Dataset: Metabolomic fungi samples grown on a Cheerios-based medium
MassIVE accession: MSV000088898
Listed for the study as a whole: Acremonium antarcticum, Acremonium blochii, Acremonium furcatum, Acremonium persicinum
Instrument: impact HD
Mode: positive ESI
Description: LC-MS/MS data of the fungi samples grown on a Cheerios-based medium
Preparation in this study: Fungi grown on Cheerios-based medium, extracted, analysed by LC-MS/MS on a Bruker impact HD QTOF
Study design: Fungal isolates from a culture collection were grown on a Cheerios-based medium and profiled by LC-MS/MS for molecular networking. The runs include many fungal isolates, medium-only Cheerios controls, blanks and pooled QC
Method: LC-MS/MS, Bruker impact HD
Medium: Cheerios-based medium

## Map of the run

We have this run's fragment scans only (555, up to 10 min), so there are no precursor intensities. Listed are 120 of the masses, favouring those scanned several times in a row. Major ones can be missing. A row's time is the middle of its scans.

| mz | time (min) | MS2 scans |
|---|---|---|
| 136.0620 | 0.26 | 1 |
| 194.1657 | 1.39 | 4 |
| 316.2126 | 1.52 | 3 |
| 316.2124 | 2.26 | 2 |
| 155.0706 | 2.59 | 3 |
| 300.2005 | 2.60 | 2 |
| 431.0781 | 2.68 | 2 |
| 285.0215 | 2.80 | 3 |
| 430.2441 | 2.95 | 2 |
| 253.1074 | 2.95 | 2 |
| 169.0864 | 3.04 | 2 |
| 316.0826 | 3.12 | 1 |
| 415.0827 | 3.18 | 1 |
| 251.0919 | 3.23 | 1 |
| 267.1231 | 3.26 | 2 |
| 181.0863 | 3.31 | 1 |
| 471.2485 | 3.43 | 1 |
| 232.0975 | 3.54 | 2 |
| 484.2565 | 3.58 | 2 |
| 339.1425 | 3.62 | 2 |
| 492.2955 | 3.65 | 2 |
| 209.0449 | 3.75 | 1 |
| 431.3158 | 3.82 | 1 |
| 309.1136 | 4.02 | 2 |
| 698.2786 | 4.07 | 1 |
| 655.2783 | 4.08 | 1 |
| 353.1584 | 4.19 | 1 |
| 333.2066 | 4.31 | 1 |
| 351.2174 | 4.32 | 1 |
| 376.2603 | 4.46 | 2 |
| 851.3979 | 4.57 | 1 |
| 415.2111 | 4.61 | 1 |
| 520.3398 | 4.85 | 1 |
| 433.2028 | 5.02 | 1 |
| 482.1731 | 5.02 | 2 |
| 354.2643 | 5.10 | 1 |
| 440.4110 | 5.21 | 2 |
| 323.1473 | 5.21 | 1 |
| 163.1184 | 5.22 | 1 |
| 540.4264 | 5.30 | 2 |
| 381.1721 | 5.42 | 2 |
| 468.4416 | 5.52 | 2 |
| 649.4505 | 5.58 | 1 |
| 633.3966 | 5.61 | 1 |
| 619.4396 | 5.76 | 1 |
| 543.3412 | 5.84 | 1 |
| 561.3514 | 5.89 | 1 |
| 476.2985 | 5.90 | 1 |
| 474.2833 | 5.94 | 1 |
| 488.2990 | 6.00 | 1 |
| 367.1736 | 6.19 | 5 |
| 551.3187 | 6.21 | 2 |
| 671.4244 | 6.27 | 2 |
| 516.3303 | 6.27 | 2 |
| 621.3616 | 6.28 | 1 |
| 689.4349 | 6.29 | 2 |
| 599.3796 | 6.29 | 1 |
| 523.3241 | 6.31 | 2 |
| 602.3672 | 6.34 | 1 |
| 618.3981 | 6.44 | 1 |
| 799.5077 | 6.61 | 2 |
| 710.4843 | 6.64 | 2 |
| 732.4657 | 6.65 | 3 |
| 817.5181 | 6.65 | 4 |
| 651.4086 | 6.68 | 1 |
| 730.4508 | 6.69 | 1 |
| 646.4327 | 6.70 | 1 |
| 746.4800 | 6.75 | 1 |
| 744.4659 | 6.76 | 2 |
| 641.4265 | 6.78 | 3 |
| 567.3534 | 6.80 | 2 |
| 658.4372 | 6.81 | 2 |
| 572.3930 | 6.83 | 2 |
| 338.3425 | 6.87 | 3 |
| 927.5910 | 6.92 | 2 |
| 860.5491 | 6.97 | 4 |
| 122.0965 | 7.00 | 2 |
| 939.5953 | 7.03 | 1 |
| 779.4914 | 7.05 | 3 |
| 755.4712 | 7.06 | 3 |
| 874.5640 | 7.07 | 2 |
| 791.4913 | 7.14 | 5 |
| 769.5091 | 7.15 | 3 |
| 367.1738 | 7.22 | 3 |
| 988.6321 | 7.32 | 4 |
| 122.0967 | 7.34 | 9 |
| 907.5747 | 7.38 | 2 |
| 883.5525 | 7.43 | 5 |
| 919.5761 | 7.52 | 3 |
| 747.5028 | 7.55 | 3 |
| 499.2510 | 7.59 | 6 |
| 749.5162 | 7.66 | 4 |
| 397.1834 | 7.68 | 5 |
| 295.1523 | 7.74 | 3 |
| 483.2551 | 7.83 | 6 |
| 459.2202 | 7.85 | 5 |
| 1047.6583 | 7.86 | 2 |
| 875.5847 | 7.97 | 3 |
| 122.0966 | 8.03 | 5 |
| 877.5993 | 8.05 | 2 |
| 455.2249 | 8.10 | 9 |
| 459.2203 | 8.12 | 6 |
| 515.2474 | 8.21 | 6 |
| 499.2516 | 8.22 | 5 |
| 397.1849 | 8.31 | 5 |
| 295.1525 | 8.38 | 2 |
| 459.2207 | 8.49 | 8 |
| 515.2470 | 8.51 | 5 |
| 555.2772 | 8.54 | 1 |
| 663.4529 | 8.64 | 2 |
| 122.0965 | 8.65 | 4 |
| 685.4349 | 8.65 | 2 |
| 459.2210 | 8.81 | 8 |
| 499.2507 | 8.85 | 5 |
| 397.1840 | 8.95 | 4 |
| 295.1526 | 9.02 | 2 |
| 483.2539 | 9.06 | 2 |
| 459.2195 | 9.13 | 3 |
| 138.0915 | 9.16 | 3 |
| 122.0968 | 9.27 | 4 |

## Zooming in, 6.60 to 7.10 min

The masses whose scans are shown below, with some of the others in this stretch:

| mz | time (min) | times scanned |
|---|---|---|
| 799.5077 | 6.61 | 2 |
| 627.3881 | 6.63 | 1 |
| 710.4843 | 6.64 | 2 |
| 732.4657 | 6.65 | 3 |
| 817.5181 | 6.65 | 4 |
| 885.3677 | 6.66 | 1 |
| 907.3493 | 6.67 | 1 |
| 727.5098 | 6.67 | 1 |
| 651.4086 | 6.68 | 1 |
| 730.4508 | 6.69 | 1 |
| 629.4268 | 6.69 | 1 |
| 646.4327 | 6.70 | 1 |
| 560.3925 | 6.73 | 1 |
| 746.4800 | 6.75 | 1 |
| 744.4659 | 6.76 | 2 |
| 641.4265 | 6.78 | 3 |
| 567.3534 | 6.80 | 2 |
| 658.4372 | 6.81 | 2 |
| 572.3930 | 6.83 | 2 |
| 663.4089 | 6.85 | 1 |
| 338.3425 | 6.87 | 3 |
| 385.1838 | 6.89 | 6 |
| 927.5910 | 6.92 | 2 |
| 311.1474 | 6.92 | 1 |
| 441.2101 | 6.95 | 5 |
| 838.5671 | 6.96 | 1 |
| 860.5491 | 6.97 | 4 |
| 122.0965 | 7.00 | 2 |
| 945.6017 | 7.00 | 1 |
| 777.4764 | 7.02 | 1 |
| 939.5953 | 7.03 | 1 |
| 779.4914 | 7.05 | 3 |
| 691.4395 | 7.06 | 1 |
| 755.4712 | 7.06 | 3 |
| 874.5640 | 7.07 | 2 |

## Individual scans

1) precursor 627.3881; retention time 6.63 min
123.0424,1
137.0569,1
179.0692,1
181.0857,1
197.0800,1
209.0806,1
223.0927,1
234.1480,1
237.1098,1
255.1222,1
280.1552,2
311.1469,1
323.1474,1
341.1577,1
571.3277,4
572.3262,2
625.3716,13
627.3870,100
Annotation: Best ion formula, uncertain: C35H56NaO8+. A better scan would help confirm this.

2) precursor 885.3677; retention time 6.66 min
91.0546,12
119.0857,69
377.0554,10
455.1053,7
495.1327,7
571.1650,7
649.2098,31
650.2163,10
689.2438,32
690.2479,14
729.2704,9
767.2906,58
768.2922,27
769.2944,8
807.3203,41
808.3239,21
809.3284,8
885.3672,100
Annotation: [M+H]+ of C53H58O8P2; best candidate, uncertain: CC(C)(c1ccccc1)c1ccc(OP2(=O)OCC3(CO2)COP(=O)(Oc2ccc(C(C)(C)c4ccccc4)cc2C(C)(C)c2ccccc2)OC3)c(C(C)(C)c2ccccc2)c1. (p = 0.55).
Candidates for C53H58O8P2 [M+H]+, with the chance of each: 0.55 CC(C)(c1ccccc1)c1ccc(OP2(=O)OCC3(CO2)COP(=O)(Oc2ccc(C(C)(C)c4ccccc4)cc2C(C)(C)c2ccccc2)OC3)c(C(C)(C)c2ccccc2)c1 | 0.45 none of these
Peak formulas, by exact mass: 91.0546 = C7H7+ | 119.0857 = C9H11+ | 729.2704 = C41H47O8P2+ (loss of C12H12) | 807.3203 = C47H53O8P2+ (loss of C6H6) | 885.3672 = precursor

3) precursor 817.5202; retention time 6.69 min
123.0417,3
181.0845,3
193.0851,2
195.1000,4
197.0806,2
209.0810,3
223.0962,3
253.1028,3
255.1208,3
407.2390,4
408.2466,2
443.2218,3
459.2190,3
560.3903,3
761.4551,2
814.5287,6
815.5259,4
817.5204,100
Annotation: Precursor loses C4H8 to 761.4551.

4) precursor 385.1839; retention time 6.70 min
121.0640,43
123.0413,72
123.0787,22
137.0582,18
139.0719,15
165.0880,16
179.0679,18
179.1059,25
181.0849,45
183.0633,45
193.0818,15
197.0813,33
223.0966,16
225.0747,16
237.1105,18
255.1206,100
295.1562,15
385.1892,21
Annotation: Best ion formula, uncertain: C17H30NaO8+. (p = 0.60).
Peak formulas, by exact mass: 121.0640 = C8H9O+ | 123.0787 = C6H12NaO+ | 139.0719 = C6H12NaO2+ | 165.0880 = C8H14NaO2+ | 179.0679 = C8H12NaO3+ | 183.0633 = C7H12NaO4+ | 197.0813 = C10H13O4+ | 225.0747 = C9H14NaO5+ (loss of C8H16O3) | 255.1206 = C11H20NaO5+ (loss of C6H10O3) | 295.1562 = C16H23O5+

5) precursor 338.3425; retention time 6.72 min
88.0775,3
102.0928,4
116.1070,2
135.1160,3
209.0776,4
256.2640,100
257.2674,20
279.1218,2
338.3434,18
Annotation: [M+H]+ of C22H43NO; probably N-cyclohexylhexadecanamide, CCCCCCCCCCCCCCCC(=O)NC1CCCCC1 or a near isomer. (p = 0.74). Class: Fatty Acyls.
Peak formulas, by exact mass: 256.2640 = C16H34NO+ (loss of C6H10) | 338.3434 = precursor

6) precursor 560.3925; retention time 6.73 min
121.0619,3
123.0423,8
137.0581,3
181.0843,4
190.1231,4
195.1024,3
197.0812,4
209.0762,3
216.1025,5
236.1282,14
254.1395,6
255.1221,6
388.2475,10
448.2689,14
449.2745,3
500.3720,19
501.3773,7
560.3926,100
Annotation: Best ion formula, uncertain: C31H55NNaO6+. A better scan would help confirm this. (p = 0.72).
Peak formulas, by exact mass: 121.0619 = C6H10NaO+ | 181.0843 = C8H14NaO3+ | 190.1231 = C12H16NO+ | 195.1024 = C11H15O3+ | 197.0812 = C10H13O4+ | 216.1025 = C13H14NO2+ | 254.1395 = C13H20NO4+ | 388.2475 = C21H35NNaO4+ (loss of C10H20O2) | 448.2689 = C23H39NNaO6+ (loss of C8H16) | 500.3720 = C29H51NNaO4+ (loss of C2H4O2) | 560.3926 = precursor

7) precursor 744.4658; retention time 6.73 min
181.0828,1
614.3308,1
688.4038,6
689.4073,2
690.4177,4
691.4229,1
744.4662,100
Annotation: Candidate ion formulas, none certain: C40H67NNaO10+ 0.21. Precursor loses C4H8 to 688.4038.

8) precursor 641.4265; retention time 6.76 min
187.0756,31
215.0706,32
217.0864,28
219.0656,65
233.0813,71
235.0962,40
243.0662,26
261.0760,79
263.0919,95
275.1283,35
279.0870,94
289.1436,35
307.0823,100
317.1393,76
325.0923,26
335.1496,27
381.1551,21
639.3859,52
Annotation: Best ion formula, uncertain: C35H61O10+. Another ion of the same compound would help confirm this. (p = 0.54).
Peak formulas, by exact mass: 187.0756 = C12H11O2+ | 215.0706 = C13H11O3+ | 217.0864 = C13H13O3+ | 219.0656 = C12H11O4+ | 233.0813 = C13H13O4+ | 235.0962 = C13H15O4+ | 243.0662 = C14H11O4+ | 261.0760 = C14H13O5+ | 263.0919 = C14H15O5+ | 275.1283 = C16H19O4+ | 279.0870 = C14H15O6+ | 289.1436 = C17H21O4+ | 307.0823 = C15H15O7+ | 317.1393 = C18H21O5+ | 325.0923 = C15H17O8+ | 335.1496 = C18H23O6+

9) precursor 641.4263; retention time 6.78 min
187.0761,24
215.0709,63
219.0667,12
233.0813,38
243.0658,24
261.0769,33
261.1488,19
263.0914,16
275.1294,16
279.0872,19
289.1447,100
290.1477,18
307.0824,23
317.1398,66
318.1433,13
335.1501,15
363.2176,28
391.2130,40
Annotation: Best ion formula, uncertain: C35H61O10+. Another ion of the same compound would help confirm this. (p = 0.59).
Peak formulas, by exact mass: 187.0761 = C12H11O2+ | 215.0709 = C13H11O3+ | 219.0667 = C12H11O4+ | 233.0813 = C13H13O4+ | 243.0658 = C14H11O4+ | 261.0769 = C14H13O5+ | 261.1488 = C16H21O3+ | 263.0914 = C14H15O5+ | 275.1294 = C16H19O4+ | 279.0872 = C14H15O6+ | 289.1447 = C17H21O4+ | 307.0824 = C15H15O7+ | 317.1398 = C18H21O5+ | 335.1501 = C18H23O6+ | 363.2176 = C21H31O5+

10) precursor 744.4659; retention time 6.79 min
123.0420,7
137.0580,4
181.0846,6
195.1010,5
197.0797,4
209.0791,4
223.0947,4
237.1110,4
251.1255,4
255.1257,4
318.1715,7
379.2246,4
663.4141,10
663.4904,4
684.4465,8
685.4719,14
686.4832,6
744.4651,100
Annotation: Candidate ion formulas, none certain: C40H67NNaO10+ 0.12. Precursor loses C2H4O2 to 684.4465.

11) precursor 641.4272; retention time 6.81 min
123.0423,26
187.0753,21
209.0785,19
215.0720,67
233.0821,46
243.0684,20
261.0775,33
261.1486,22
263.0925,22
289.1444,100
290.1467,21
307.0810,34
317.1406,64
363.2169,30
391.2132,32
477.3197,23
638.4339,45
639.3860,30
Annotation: C35H61O10+; most likely C35H60O10 as [M+H]+. No structure assigned. Another ion of the same compound would help confirm this. (p = 0.70).
Peak formulas, by exact mass: 187.0753 = C12H11O2+ | 215.0720 = C13H11O3+ | 233.0821 = C13H13O4+ | 261.0775 = C14H13O5+ | 261.1486 = C16H21O3+ | 263.0925 = C14H15O5+ | 289.1444 = C17H21O4+ | 307.0810 = C15H15O7+ | 317.1406 = C18H21O5+ | 363.2169 = C21H31O5+ | 477.3197 = C28H45O6+ (loss of C7H16O4)

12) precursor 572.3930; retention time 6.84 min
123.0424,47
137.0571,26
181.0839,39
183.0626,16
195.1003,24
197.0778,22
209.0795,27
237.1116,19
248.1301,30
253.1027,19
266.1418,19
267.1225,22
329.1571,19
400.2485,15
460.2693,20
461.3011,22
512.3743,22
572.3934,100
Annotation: Precursor loses C2H4O2 to 512.3743.

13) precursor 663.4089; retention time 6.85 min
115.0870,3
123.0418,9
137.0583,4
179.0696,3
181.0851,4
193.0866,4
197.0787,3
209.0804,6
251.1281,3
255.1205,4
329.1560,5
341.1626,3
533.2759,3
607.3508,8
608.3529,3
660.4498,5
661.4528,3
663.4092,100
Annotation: Elutes with scan 11, and the two masses fit one molecule, C35H60O10, as [M+H]+ there and [M+Na]+ here. The ion is then C35H60NaO10+.
Peak formulas, by exact mass: 193.0866 = C11H13O3+ | 197.0787 = C8H14NaO4+ | 255.1205 = C11H20NaO5+ | 341.1626 = C17H25O7+ | 533.2759 = C27H42NaO9+ (loss of C8H18O) | 607.3508 = C31H52NaO10+ (loss of C4H8) | 663.4092 = precursor

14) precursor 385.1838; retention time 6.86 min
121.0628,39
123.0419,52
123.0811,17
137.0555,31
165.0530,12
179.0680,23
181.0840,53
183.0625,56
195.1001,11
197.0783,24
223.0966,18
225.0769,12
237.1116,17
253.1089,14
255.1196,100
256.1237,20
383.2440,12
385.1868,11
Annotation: Best ion formula, uncertain: C17H30NaO8+. (p = 0.60).
Peak formulas, by exact mass: 121.0628 = C6H10NaO+ | 123.0811 = C8H11O+ | 165.0530 = C7H10NaO3+ | 179.0680 = C8H12NaO3+ | 181.0840 = C8H14NaO3+ | 183.0625 = C7H12NaO4+ | 195.1001 = C9H16NaO3+ (loss of C8H14O5) | 197.0783 = C8H14NaO4+ (loss of C9H16O4) | 255.1196 = C11H20NaO5+ (loss of C6H10O3) | 385.1868 = precursor

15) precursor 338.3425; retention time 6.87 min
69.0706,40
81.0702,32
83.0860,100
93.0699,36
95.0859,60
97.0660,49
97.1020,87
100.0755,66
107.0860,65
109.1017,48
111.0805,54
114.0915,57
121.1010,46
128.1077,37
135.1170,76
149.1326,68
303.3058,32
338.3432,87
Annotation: Tentatively the lipid FA 22:1 amide (C22H43NO, [M+H]+). (p = 0.98).
Peak formulas, by exact mass: 69.0706 = C5H9+ | 81.0702 = C6H9+ | 83.0860 = C6H11+ | 93.0699 = C7H9+ | 95.0859 = C7H11+ | 97.0660 = C6H9O+ | 97.1020 = C7H13+ | 100.0755 = C5H10NO+ | 107.0860 = C8H11+ | 109.1017 = C8H13+ | 111.0805 = C7H11O+ | 114.0915 = C6H12NO+ | 121.1010 = C9H13+ | 128.1077 = C7H14NO+ | 135.1170 = C10H15+ | 149.1326 = C11H17+ | 303.3058 = C22H39+ (loss of H2O + NH3) | 338.3432 = precursor

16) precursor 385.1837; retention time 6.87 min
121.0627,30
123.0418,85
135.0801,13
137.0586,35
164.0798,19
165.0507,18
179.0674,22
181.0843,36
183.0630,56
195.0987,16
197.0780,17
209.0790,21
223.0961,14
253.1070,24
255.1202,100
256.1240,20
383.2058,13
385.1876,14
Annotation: Best ion formula, uncertain: C17H30NaO8+. (p = 0.60).
Peak formulas, by exact mass: 121.0627 = C6H10NaO+ | 135.0801 = C9H11O+ | 179.0674 = C8H12NaO3+ | 181.0843 = C8H14NaO3+ | 183.0630 = C7H12NaO4+ | 195.0987 = C9H16NaO3+ (loss of C8H14O5) | 197.0780 = C8H14NaO4+ (loss of C9H16O4) | 223.0961 = C10H16NaO4+ (loss of C7H14O4) | 253.1070 = C11H18NaO5+ (loss of C6H12O3) | 255.1202 = C11H20NaO5+ (loss of C6H10O3) | 385.1876 = precursor

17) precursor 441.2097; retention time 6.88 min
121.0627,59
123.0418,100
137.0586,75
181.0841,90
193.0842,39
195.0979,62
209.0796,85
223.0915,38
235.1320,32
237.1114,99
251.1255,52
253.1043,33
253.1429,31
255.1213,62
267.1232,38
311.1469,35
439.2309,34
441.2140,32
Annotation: C20H34NaO9+; most likely C20H34O9 as [M+Na]+. No structure assigned. A better scan would help confirm this. (p = 0.81).
Peak formulas, by exact mass: 121.0627 = C6H10NaO+ | 181.0841 = C8H14NaO3+ | 193.0842 = C9H14NaO3+ | 251.1255 = C12H20NaO4+ (loss of C8H14O5) | 253.1043 = C11H18NaO5+ (loss of C9H16O4) | 311.1469 = C14H24NaO6+ (loss of C6H10O3) | 441.2140 = precursor

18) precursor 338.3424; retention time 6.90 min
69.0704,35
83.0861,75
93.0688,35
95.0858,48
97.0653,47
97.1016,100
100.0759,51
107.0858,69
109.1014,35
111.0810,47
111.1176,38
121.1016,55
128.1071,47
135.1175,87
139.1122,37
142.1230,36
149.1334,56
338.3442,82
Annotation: C22H44NO+; most likely C22H43NO as [M+H]+. No structure assigned. (p = 0.95). Class: Fatty Acyls.
Peak formulas, by exact mass: 69.0704 = C5H9+ | 83.0861 = C6H11+ | 93.0688 = C7H9+ | 95.0858 = C7H11+ | 97.0653 = C6H9O+ | 97.1016 = C7H13+ | 100.0759 = C5H10NO+ | 107.0858 = C8H11+ | 109.1014 = C8H13+ | 111.0810 = C7H11O+ | 111.1176 = C8H15+ | 121.1016 = C9H13+ | 128.1071 = C7H14NO+ | 135.1175 = C10H15+ | 139.1122 = C9H15O+ (loss of C13H29N) | 142.1230 = C8H16NO+ (loss of C14H28) | 149.1334 = C11H17+ | 338.3442 = precursor

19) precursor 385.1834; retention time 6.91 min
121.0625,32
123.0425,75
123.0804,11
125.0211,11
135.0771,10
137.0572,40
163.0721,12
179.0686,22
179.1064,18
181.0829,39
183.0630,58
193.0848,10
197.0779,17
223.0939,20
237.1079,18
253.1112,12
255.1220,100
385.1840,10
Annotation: Best ion formula, uncertain: C17H30NaO8+. (p = 0.60).
Peak formulas, by exact mass: 121.0625 = C6H10NaO+ | 123.0804 = C8H11O+ | 125.0211 = C4H6NaO3+ | 135.0771 = C7H12NaO+ | 163.0721 = C8H12NaO2+ | 179.0686 = C8H12NaO3+ | 179.1064 = C11H15O2+ | 181.0829 = C8H14NaO3+ | 183.0630 = C7H12NaO4+ | 197.0779 = C8H14NaO4+ (loss of C9H16O4) | 223.0939 = C10H16NaO4+ (loss of C7H14O4) | 385.1840 = precursor

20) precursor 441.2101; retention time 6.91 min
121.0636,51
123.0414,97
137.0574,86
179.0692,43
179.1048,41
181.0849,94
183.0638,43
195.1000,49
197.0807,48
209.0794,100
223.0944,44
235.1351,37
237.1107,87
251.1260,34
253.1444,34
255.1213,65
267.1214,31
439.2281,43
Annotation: C20H34NaO9+; most likely C20H34O9 as [M+Na]+. No structure assigned. A better scan would help confirm this. (p = 0.71).
Peak formulas, by exact mass: 121.0636 = C6H10NaO+ | 179.1048 = C9H16NaO2+ | 183.0638 = C7H12NaO4+ | 195.1000 = C9H16NaO3+ | 197.0807 = C10H13O4+ | 223.0944 = C10H16NaO4+ | 235.1351 = C14H19O3+ | 251.1260 = C12H20NaO4+ (loss of C8H14O5) | 253.1444 = C14H21O4+ (loss of C6H13NaO5)

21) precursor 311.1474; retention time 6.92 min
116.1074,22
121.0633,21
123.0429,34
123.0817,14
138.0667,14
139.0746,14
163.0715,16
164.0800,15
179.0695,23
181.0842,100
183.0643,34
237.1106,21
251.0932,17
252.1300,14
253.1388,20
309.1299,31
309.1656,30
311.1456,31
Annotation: C14H24NaO6+; most likely C14H24O6 as [M+Na]+. No structure assigned. A better scan would help confirm this. (p = 0.80).
Peak formulas, by exact mass: 121.0633 = C6H10NaO+ (loss of C8H14O5) | 123.0817 = C8H11O+ (loss of C6H13NaO5) | 179.0695 = C8H12NaO3+ (loss of C6H12O3) | 181.0842 = C8H14NaO3+ (loss of C6H10O3) | 311.1456 = precursor

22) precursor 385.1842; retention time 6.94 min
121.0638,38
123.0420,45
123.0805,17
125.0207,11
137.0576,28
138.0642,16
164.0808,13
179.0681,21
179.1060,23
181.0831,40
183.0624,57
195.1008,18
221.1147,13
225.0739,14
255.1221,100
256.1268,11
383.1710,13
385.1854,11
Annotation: Best ion formula, uncertain: C17H30NaO8+. (p = 0.60).
Peak formulas, by exact mass: 123.0805 = C8H11O+ | 125.0207 = C4H6NaO3+ | 179.0681 = C8H12NaO3+ | 181.0831 = C8H14NaO3+ | 183.0624 = C7H12NaO4+ | 221.1147 = C11H18NaO3+ (loss of C6H12O5) | 225.0739 = C9H14NaO5+ (loss of C8H16O3) | 385.1854 = precursor

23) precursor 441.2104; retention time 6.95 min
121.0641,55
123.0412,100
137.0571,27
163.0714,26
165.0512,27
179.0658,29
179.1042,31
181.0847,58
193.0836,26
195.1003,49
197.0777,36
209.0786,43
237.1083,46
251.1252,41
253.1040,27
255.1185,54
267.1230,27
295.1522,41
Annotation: C20H34NaO9+; most likely C20H34O9 as [M+Na]+. No structure assigned. A better scan would help confirm this. (p = 0.79).
Peak formulas, by exact mass: 121.0641 = C8H9O+ | 165.0512 = C7H10NaO3+ | 179.1042 = C9H16NaO2+ | 181.0847 = C8H14NaO3+ | 193.0836 = C9H14NaO3+ | 195.1003 = C9H16NaO3+ | 197.0777 = C8H14NaO4+ | 251.1252 = C12H20NaO4+ (loss of C8H14O5) | 253.1040 = C11H18NaO5+ (loss of C9H16O4) | 295.1522 = C14H24NaO5+ (loss of C6H10O4)

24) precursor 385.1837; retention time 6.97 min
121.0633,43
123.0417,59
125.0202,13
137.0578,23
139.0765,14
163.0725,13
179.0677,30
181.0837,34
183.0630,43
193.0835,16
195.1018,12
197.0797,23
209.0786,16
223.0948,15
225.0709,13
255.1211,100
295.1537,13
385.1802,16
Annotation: Best ion formula, uncertain: C17H30NaO8+. (p = 0.60).
Peak formulas, by exact mass: 121.0633 = C6H10NaO+ | 125.0202 = C4H6NaO3+ | 139.0765 = C8H11O2+ | 163.0725 = C8H12NaO2+ | 179.0677 = C8H12NaO3+ | 181.0837 = C8H14NaO3+ | 183.0630 = C7H12NaO4+ | 193.0835 = C9H14NaO3+ (loss of C8H16O5) | 195.1018 = C11H15O3+ | 223.0948 = C10H16NaO4+ (loss of C7H14O4) | 255.1211 = C11H20NaO5+ (loss of C6H10O3) | 385.1802 = precursor

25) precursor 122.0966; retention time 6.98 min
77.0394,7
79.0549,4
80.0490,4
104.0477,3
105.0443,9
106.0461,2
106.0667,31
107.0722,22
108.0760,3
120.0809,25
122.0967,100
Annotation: C8H12N+; most likely C8H11N as [M+H]+. No structure assigned. (p = 0.98). Class: Pyridines and derivatives.
Candidates for C8H11N [M+H]+, with the chance of each: 0.38 2,4,6-Trimethylpyridine, Cc1cc(C)nc(C)c1 | 0.04 2,3,6-trimethylpyridine, Cc1ccc(C)c(C)n1 | 0.58 none of these
Peak formulas, by exact mass: 77.0394 = C6H5+ (loss of C2H7N) | 79.0549 = C6H7+ (loss of C2H5N) | 80.0490 = C5H6N+ (loss of C3H6) | 106.0667 = C7H8N+ (loss of CH4) | 122.0967 = precursor

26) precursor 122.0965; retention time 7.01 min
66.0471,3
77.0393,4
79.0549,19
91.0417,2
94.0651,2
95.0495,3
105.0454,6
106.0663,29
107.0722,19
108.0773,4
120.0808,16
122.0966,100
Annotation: C8H12N+; most likely C8H11N as [M+H]+. No structure assigned. (p = 1.00). Class: Pyridines and derivatives.
Candidates for C8H11N [M+H]+, with the chance of each: 0.38 2,4,6-Trimethylpyridine, Cc1cc(C)nc(C)c1 | 0.04 2,3,6-trimethylpyridine, Cc1ccc(C)c(C)n1 | 0.58 none of these
Peak formulas, by exact mass: 77.0393 = C6H5+ (loss of C2H7N) | 79.0549 = C6H7+ (loss of C2H5N) | 94.0651 = C6H8N+ (loss of C2H4) | 106.0663 = C7H8N+ (loss of CH4) | 122.0966 = precursor

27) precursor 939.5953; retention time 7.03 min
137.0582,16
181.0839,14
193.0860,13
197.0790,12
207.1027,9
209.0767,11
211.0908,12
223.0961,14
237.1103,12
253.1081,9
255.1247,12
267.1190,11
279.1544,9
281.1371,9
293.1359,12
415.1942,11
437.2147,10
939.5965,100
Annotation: [M+Na]+ of C56H84O10; best candidate, uncertain: CC(C)(C)c1cc(CCC(=O)OCC(CO)(COC(=O)CCc2cc(C(C)(C)C)c(O)c(C(C)(C)C)c2)COC(=O)CCc2cc(C(C)(C)C)c(O)c(C(C)(C)C)c2)cc(C(C)(C)C)c1O. Another ion of the same compound would help confirm this. (p = 0.54).
Peak formulas, by exact mass: 181.0839 = C8H14NaO3+ | 193.0860 = C11H13O3+ | 197.0790 = C8H14NaO4+ | 207.1027 = C12H15O3+ | 253.1081 = C13H17O5+ | 255.1247 = C13H19O5+ | 293.1359 = C14H22NaO5+ | 939.5965 = precursor

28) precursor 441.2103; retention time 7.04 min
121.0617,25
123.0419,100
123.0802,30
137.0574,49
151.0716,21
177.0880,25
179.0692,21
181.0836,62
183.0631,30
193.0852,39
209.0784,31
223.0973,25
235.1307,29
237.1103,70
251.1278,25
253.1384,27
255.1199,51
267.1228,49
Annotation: C20H34NaO9+; most likely C20H34O9 as [M+Na]+. No structure assigned. A better scan would help confirm this. (p = 0.80).
Peak formulas, by exact mass: 121.0617 = C6H10NaO+ | 123.0802 = C8H11O+ | 177.0880 = C9H14NaO2+ | 181.0836 = C8H14NaO3+ | 183.0631 = C7H12NaO4+ | 223.0973 = C12H15O4+ | 235.1307 = C12H20NaO3+ | 255.1199 = C11H20NaO5+ (loss of C9H14O4)

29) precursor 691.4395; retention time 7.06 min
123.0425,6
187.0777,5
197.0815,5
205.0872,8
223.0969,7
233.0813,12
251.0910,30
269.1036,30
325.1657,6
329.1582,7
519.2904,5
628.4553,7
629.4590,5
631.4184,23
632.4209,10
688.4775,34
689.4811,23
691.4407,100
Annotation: C37H64NaO10+; most likely C37H64O10 as [M+Na]+. No structure assigned. (p = 0.76).
Peak formulas, by exact mass: 197.0815 = C10H13O4+ | 205.0872 = C12H13O3+ | 223.0969 = C12H15O4+ | 233.0813 = C13H13O4+ | 269.1036 = C13H17O6+ | 519.2904 = C27H44NaO8+ (loss of C10H20O2) | 631.4184 = C35H60NaO8+ (loss of C2H4O2) | 691.4407 = precursor

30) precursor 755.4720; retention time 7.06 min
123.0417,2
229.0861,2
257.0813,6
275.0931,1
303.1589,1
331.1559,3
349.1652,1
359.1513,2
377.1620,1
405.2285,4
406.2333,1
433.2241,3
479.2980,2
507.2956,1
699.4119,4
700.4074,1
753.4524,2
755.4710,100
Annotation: Candidate ion formulas, none certain: C42H68NaO10+ 0.12. Precursor loses C4H8 to 699.4119.

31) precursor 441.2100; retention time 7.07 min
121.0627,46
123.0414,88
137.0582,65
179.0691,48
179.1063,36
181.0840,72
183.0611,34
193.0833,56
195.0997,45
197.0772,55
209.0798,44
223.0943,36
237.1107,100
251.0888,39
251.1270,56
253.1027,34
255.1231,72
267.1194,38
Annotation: C20H34NaO9+; most likely C20H34O9 as [M+Na]+. No structure assigned. A better scan would help confirm this. (p = 0.80).
Peak formulas, by exact mass: 121.0627 = C6H10NaO+ | 179.0691 = C8H12NaO3+ | 179.1063 = C11H15O2+ | 181.0840 = C8H14NaO3+ | 193.0833 = C9H14NaO3+ | 195.0997 = C9H16NaO3+ | 223.0943 = C10H16NaO4+ | 251.0888 = C11H16NaO5+ (loss of C9H18O4) | 267.1194 = C12H20NaO5+ (loss of C8H14O4)

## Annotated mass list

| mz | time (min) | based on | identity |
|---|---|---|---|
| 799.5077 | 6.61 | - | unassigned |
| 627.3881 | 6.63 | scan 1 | tentatively C35H56NaO8+ |
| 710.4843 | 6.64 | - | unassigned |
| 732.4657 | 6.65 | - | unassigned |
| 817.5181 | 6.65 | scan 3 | unassigned |
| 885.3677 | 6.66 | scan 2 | tentatively CC(C)(c1ccccc1)c1ccc(OP2(=O)OCC3(CO2)COP(=O)(Oc2ccc(C(C)(C)c4ccccc4)cc2C(C)(C)c2ccccc2)OC3)c(C(C)(C)c2ccccc2)c1, C53H58O8P2 [M+H]+, usually a lab contaminant |
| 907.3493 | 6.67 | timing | probably [M+Na]+ of the molecule that gives 885.3677 (C53H58O8P2), usually a lab contaminant |
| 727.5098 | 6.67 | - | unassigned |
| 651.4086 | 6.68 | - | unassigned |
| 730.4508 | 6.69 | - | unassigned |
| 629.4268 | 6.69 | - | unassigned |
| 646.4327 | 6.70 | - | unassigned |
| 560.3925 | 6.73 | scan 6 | tentatively C31H55NNaO6+ |
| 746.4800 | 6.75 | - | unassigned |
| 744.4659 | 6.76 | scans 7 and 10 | unassigned |
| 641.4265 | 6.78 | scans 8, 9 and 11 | probably C35H60O10 [M+H]+ |
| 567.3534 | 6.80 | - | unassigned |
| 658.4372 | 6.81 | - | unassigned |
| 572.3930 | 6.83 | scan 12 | unassigned |
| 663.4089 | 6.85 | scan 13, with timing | probably [M+Na]+ of the molecule that gives 641.4265 (C35H60O10) |
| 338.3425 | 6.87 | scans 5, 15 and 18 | likely N-cyclohexylhexadecanamide or an isomer, C22H43NO [M+H]+, usually a lab contaminant |
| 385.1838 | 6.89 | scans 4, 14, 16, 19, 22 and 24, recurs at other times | tentatively C17H30NaO8+ (perhaps background, or a peak's tail) |
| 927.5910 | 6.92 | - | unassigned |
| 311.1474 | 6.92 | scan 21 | probably C14H24O6 [M+Na]+ |
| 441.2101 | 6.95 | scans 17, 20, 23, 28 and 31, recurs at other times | probably C20H34O9 [M+Na]+ (perhaps background, or a peak's tail) |
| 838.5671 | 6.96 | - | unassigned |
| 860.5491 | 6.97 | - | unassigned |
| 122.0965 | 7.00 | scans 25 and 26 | probably C8H11N [M+H]+ |
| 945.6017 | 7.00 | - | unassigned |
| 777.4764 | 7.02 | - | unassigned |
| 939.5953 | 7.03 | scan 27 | tentatively CC(C)(C)c1cc(CCC(=O)OCC(CO)(COC(=O)CCc2cc(C(C)(C)C)c(O)c(C(C)(C)C)c2)COC(=O)CCc2cc(C(C)(C)C)c(O)c(C(C)(C)C)c2)cc(C(C)(C)C)c1O, C56H84O10 [M+Na]+, usually a lab contaminant |
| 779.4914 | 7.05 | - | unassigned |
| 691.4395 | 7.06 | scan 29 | probably C37H64O10 [M+Na]+ |
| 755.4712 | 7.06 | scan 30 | unassigned |
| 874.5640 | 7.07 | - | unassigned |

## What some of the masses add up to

- At 6.66 min, 2 masses probably come from one molecule, tentatively CC(C)(c1ccccc1)c1ccc(OP2(=O)OCC3(CO2)COP(=O)(Oc2ccc(C(C)(C)c4ccccc4)cc2C(C)(C)c2ccccc2)OC3)c(C(C)(C)c2ccccc2)c1 (C53H58O8P2), usually a lab contaminant: 885.3677 [M+H]+ and 907.3493 [M+Na]+.
- At 6.78 min, 2 masses probably come from one molecule, C35H60O10: 641.4265 [M+H]+ and 663.4089 [M+Na]+.